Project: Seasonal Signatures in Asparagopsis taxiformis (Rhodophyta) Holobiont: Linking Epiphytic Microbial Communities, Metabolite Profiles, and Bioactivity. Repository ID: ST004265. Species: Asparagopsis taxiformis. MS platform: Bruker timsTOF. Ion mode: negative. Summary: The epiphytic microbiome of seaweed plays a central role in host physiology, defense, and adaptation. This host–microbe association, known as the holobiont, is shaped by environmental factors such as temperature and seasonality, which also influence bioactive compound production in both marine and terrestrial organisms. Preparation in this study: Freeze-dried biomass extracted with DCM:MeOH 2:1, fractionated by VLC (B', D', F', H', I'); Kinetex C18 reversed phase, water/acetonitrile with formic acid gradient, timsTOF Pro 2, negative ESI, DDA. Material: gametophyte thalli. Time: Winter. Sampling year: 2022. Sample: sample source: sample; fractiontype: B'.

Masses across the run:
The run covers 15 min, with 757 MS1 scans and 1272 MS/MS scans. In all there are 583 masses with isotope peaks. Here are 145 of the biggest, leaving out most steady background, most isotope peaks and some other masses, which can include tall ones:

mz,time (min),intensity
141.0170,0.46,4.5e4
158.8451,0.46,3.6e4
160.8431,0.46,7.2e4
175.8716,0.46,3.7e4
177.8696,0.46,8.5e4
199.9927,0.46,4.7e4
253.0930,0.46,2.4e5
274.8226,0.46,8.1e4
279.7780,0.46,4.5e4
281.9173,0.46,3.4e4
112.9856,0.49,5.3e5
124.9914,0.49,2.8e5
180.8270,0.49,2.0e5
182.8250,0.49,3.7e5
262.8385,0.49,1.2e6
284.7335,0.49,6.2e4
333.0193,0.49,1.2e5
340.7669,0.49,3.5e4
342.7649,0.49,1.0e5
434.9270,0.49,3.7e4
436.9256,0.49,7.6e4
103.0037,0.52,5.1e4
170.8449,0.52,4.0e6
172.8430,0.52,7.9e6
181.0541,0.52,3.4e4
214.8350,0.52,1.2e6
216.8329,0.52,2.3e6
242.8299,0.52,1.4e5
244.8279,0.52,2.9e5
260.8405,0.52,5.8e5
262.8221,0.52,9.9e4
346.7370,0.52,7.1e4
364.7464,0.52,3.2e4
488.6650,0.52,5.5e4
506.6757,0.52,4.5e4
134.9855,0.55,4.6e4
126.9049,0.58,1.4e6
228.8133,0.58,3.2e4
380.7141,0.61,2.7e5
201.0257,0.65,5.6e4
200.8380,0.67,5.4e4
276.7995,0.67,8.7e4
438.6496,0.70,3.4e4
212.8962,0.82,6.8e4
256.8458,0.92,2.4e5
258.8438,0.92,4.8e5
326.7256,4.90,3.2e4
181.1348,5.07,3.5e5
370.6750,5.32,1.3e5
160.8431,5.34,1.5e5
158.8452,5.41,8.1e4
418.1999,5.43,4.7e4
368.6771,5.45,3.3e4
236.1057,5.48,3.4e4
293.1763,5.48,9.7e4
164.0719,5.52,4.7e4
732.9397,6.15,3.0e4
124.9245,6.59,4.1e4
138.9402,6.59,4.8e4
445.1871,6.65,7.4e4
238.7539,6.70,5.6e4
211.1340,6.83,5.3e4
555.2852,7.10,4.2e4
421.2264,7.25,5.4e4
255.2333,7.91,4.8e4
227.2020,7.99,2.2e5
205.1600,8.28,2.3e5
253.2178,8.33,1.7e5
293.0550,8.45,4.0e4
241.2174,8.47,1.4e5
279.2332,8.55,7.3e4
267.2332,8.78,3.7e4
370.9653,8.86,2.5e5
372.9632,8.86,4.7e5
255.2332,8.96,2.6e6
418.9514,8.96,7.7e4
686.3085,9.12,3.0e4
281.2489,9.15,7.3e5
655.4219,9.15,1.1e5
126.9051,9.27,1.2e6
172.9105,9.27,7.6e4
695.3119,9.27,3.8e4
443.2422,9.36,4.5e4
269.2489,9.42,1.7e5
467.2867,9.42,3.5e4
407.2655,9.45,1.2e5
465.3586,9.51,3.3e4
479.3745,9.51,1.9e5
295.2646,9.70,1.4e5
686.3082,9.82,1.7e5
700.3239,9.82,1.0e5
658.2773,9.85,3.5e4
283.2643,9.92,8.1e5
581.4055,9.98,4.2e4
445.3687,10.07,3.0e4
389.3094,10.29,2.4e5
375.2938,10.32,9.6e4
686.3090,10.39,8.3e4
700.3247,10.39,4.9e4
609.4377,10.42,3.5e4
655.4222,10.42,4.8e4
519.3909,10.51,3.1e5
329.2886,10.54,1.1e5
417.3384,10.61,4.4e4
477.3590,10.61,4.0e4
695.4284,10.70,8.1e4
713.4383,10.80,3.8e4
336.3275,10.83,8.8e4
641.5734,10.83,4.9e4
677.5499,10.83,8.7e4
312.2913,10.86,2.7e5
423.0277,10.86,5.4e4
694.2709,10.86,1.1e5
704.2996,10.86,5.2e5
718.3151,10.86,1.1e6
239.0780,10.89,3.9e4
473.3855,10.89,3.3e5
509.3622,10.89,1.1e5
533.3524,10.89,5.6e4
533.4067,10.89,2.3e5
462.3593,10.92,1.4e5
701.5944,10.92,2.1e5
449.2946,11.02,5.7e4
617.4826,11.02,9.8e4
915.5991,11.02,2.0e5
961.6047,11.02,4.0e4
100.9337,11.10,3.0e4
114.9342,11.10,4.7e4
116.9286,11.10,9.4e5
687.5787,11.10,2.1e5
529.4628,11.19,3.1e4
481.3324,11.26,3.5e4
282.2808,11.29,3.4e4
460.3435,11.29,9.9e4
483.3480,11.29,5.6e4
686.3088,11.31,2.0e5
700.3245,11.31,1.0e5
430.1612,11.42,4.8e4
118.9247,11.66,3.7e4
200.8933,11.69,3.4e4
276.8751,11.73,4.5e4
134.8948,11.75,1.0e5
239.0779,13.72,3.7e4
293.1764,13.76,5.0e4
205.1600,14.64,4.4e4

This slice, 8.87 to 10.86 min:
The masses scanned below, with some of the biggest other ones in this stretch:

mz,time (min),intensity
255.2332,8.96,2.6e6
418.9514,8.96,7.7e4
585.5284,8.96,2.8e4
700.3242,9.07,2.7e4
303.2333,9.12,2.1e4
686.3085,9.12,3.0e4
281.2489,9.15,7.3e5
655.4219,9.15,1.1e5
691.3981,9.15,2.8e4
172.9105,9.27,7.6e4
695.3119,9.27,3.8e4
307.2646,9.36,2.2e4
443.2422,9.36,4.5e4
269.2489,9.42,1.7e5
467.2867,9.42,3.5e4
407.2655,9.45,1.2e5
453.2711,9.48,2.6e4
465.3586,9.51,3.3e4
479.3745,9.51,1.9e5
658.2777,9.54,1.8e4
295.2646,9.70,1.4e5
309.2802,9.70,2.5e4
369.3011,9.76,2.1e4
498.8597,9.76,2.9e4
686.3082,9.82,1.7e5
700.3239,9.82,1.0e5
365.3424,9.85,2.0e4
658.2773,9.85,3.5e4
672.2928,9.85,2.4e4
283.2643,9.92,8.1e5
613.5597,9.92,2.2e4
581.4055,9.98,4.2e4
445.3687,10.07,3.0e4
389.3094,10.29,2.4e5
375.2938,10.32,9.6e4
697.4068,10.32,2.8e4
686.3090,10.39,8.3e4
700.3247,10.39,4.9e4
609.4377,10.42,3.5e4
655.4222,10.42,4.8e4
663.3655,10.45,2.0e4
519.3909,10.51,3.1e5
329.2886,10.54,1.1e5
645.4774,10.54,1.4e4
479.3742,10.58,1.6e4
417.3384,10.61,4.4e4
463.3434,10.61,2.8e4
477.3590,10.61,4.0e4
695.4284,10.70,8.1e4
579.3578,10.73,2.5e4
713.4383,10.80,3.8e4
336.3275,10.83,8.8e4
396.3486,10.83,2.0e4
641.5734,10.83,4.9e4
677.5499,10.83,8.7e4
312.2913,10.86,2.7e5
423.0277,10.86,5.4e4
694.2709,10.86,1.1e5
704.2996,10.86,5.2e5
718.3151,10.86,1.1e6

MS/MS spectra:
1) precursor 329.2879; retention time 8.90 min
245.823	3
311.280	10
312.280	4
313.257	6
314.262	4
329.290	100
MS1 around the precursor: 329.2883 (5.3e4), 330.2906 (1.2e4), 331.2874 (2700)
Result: Ion formula probably C20H41OS-. A better scan would help confirm this.

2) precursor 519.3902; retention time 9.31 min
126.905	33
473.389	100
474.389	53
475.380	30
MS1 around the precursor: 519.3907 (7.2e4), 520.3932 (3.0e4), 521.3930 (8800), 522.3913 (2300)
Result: The ion is C28H55O8-. A better scan would help confirm this.

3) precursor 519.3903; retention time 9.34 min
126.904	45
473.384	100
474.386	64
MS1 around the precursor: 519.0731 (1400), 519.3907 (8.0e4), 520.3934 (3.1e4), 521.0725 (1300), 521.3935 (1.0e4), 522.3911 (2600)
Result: Ion formula probably C28H55O8-. Much of the strong signal is not assigned to this ion.

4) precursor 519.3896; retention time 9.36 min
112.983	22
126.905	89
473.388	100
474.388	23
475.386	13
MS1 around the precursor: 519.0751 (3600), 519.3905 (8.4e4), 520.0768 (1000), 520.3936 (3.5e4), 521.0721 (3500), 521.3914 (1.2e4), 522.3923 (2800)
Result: Ion formula probably C28H55O8-. A better scan would help confirm this. Much of the strong signal is not assigned to this ion.

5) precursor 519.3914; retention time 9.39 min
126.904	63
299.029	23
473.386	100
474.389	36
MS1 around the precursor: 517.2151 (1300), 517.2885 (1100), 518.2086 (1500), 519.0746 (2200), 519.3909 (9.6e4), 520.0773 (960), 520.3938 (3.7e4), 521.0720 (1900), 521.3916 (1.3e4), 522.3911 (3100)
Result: Ion formula probably C28H55O8-.

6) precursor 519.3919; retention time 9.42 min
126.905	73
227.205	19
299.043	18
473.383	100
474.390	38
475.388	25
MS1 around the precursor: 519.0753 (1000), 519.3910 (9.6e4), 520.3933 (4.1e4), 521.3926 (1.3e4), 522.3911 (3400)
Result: Ion formula probably C28H55O8-.

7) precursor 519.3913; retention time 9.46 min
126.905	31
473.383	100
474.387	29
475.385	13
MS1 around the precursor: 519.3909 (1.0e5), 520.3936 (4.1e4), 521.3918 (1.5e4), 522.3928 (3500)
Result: Ion formula probably C28H55O8-. A better scan would help confirm this. (p = 0.87).
Peak formulas, by exact mass:
- 473.383 = C27H53O6-

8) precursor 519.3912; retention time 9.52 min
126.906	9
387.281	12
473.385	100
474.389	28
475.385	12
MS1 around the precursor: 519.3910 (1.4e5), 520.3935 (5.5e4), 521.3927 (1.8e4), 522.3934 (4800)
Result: The ion is C28H55O8-. A better scan would help confirm this. (p = 0.91).
Peak formulas, by exact mass:
- 473.385 = C27H53O6-

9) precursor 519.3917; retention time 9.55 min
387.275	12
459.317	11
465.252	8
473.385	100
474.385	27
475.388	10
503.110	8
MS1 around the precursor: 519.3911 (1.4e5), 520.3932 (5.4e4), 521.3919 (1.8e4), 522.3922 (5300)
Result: The ion is C28H55O8-. A better scan would help confirm this. (p = 0.95).
Peak formulas, by exact mass:
- 387.275 = C21H39O6-
- 473.385 = C27H53O6-

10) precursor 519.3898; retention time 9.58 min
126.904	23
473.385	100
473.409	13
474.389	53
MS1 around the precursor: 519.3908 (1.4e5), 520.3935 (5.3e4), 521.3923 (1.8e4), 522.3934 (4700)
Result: The ion is C28H55O8-. A better scan would help confirm this. (p = 0.93).
Peak formulas, by exact mass:
- 473.385 = C27H53O6-

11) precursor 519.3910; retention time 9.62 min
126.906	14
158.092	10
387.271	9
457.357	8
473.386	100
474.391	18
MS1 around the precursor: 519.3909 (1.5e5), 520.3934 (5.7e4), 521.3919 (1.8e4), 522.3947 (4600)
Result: Ion formula probably C28H55O8-. (p = 0.72).
Peak formulas, by exact mass:
- 473.386 = C27H53O6-

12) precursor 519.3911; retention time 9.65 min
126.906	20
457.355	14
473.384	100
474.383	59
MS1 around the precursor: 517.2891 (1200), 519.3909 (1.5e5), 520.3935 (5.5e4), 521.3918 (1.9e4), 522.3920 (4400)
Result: Ion formula probably C28H55O8-. (p = 0.60).
Peak formulas, by exact mass:
- 457.355 = C26H49O6-
- 473.384 = C27H53O6-

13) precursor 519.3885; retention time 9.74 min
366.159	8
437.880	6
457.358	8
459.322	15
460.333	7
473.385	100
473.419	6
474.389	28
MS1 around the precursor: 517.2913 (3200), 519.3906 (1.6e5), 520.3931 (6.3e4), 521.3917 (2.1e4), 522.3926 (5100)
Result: The ion is C28H55O8-. A better scan would help confirm this. (p = 0.95).
Peak formulas, by exact mass:
- 473.385 = C27H53O6-

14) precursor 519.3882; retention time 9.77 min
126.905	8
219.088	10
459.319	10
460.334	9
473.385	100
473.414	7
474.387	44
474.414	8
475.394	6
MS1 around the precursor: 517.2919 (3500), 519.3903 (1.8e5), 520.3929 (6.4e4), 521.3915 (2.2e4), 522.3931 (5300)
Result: The ion is C28H55O8-. A better scan would help confirm this. (p = 0.95).
Peak formulas, by exact mass:
- 219.088 = C9H15O6-
- 473.385 = C27H53O6-

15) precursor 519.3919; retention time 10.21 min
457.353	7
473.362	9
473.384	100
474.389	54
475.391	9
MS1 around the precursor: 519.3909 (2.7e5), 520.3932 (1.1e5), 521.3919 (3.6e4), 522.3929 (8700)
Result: The ion is C28H55O8-. A better scan would help confirm this. (p = 0.96).
Peak formulas, by exact mass:
- 457.353 = C26H49O6-
- 473.384 = C27H53O6-

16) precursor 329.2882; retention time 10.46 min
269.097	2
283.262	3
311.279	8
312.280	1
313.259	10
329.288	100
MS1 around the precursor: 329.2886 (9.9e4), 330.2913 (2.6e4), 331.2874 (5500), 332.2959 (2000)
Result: Ion formula probably C20H41OS-. A better scan would help confirm this.

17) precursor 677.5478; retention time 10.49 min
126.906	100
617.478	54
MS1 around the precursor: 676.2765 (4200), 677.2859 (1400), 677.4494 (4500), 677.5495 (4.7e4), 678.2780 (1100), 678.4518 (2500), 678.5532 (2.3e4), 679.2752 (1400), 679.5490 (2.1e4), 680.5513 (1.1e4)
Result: Likely inorganic or metal-containing ion. A better scan would help confirm this. (p = 0.78)

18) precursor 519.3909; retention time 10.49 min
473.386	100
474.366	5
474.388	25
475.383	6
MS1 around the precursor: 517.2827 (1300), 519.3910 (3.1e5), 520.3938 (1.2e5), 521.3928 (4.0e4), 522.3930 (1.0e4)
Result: Ion formula probably C28H55O8-. (p = 0.72).
Peak formulas, by exact mass:
- 473.386 = C27H53O6-

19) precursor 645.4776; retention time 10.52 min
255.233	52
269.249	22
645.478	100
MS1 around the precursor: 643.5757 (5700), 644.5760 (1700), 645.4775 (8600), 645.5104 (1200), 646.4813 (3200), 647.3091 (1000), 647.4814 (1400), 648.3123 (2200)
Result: Ion formula probably C36H69O7S-. A better scan would help confirm this. (p = 0.70).
Peak formulas, by exact mass:
- 255.233 = C16H31O2-
- 269.249 = C17H33O2-
- 645.478 = C36H69O7S- (precursor)

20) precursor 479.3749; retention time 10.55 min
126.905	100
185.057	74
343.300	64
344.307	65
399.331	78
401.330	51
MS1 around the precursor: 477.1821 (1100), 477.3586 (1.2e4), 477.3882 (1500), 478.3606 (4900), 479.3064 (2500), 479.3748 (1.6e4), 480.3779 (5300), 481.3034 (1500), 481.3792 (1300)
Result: Ion formula probably C29H51O5-. A better scan would help confirm this. Much of the strong signal is not assigned to this ion.

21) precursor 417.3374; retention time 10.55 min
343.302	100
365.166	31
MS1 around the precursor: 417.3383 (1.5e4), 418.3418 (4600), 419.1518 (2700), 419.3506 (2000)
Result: Ion formula probably C27H45O3-. A better scan would help confirm this.

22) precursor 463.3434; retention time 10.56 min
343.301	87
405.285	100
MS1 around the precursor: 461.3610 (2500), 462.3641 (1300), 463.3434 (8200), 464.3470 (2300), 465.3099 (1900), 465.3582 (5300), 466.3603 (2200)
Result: Ion formula probably C28H47O5-. This ion alone may not settle the call. Much of the strong signal is not assigned to this ion.

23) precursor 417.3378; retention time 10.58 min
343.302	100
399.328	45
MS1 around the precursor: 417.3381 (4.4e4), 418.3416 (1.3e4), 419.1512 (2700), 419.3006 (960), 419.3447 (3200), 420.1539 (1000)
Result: Ion formula probably C27H45O3-. A better scan would help confirm this. (p = 0.87).
Peak formulas, by exact mass:
- 343.302 = C24H39O-
- 399.328 = C27H43O2-

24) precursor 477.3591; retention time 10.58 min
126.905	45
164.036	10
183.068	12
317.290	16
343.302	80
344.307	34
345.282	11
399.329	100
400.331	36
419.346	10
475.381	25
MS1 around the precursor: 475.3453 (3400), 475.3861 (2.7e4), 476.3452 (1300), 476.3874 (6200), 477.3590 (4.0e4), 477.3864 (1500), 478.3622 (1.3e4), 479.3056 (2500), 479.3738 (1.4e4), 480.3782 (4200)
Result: Ion formula probably C29H49O5-. This ion alone may not settle the call. (p = 0.79).
Peak formulas, by exact mass:
- 343.302 = C24H39O-
- 399.329 = C27H43O2-

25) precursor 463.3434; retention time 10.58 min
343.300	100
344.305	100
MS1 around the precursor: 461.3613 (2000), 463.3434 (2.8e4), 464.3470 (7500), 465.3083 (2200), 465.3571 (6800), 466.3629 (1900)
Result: Comes out with scan 24, and the two masses fit one molecule, C27H46O3, as [M+CH3COO]- there and [M+HCOO]- here. So this ion is probably C28H47O5-.
Peak formulas, by exact mass:
- 343.300 = C24H39O-

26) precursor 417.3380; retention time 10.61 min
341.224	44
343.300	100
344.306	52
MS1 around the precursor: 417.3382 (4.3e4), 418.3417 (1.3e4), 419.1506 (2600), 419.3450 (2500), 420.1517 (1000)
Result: Appears at about the same time as scan 24, and together they fit one molecule, C27H46O3, as [M+CH3COO]- there and [M-H]- here. That would make the ion C27H45O3-.
Peak formulas, by exact mass:
- 343.300 = C24H39O-

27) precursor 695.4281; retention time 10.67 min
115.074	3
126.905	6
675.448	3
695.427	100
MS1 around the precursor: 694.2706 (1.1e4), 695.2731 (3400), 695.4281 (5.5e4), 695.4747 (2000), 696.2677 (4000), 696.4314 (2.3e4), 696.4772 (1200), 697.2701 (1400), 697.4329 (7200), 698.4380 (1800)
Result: Ion formula probably C40H59N2O8-. A better scan would help confirm this.

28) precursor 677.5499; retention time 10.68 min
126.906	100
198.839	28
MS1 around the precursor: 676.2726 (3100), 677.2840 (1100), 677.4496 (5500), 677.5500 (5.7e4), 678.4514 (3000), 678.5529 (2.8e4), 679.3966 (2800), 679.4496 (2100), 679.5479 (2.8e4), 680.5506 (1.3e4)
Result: Ion formula probably C39H78ClO6-. This ion alone may not settle the call. Much of the strong signal is not assigned to this ion.

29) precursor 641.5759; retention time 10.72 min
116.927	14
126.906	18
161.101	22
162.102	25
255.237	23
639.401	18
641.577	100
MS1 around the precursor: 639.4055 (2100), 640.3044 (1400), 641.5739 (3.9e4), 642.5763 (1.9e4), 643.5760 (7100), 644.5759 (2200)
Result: Ion formula probably C39H77O6-. A better scan would help confirm this. Much of the strong signal is not assigned to this ion.

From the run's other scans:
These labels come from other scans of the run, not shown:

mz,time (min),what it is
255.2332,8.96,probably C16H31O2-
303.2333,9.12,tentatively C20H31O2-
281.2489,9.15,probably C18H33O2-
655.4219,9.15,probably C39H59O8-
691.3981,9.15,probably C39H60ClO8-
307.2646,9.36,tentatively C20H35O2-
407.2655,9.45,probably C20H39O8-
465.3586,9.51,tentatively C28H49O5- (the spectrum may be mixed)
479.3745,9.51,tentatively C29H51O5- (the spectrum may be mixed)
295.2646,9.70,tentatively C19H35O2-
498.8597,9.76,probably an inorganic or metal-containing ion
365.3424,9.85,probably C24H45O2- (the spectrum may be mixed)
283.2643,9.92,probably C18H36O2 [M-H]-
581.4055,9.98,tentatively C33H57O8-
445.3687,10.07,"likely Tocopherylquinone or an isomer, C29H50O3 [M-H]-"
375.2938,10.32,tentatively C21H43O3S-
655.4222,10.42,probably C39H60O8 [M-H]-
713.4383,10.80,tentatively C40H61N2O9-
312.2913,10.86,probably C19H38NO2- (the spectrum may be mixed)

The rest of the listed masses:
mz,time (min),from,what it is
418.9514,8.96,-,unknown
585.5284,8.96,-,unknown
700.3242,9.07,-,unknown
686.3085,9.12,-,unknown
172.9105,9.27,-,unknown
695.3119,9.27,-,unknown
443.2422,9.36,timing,probably [M+Cl]- of the molecule that gives 407.2655 (C20H40O8)
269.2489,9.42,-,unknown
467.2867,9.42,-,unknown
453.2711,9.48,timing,probably [M+HCOO]- of the molecule that gives 407.2655 (C20H40O8)
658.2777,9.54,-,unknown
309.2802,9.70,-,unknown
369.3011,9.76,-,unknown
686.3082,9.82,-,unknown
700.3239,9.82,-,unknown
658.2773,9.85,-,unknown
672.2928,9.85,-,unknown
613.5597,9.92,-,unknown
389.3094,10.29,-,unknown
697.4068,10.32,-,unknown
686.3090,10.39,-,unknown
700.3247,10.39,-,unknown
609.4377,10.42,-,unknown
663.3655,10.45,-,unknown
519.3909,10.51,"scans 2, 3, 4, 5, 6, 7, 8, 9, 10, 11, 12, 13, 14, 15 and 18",probably C28H55O8-
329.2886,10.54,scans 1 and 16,tentatively C20H41OS-
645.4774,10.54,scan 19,tentatively C36H69O7S-
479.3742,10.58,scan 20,tentatively C29H51O5- (the spectrum may be mixed)
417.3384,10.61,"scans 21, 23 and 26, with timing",probably [M-H]- of the molecule that gives 477.3590 (tentatively C27H46O3)
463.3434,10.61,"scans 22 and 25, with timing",probably [M+HCOO]- of the molecule that gives 477.3590 (tentatively C27H46O3)
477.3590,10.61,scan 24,"tentatively C29H49O5-, which with 417.3384 and 463.3434 fits [M+CH3COO]- of C27H46O3"
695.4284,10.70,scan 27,tentatively C40H59N2O8-
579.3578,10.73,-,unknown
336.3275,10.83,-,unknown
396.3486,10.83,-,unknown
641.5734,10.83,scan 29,tentatively C39H77O6- (the spectrum may be mixed)
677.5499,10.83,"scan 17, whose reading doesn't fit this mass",unknown
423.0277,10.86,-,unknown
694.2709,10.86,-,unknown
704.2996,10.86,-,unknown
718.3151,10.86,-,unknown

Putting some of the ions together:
- At 9.45 min, 3 masses probably come from one molecule, C20H40O8: 407.2655 [M-H]-, 453.2711 [M+HCOO]- and 443.2422 [M+Cl]-.
- At 10.61 min, 3 masses probably come from one molecule, C27H46O3: 477.3590 [M+CH3COO]-, 417.3384 [M-H]- and 463.3434 [M+HCOO]-.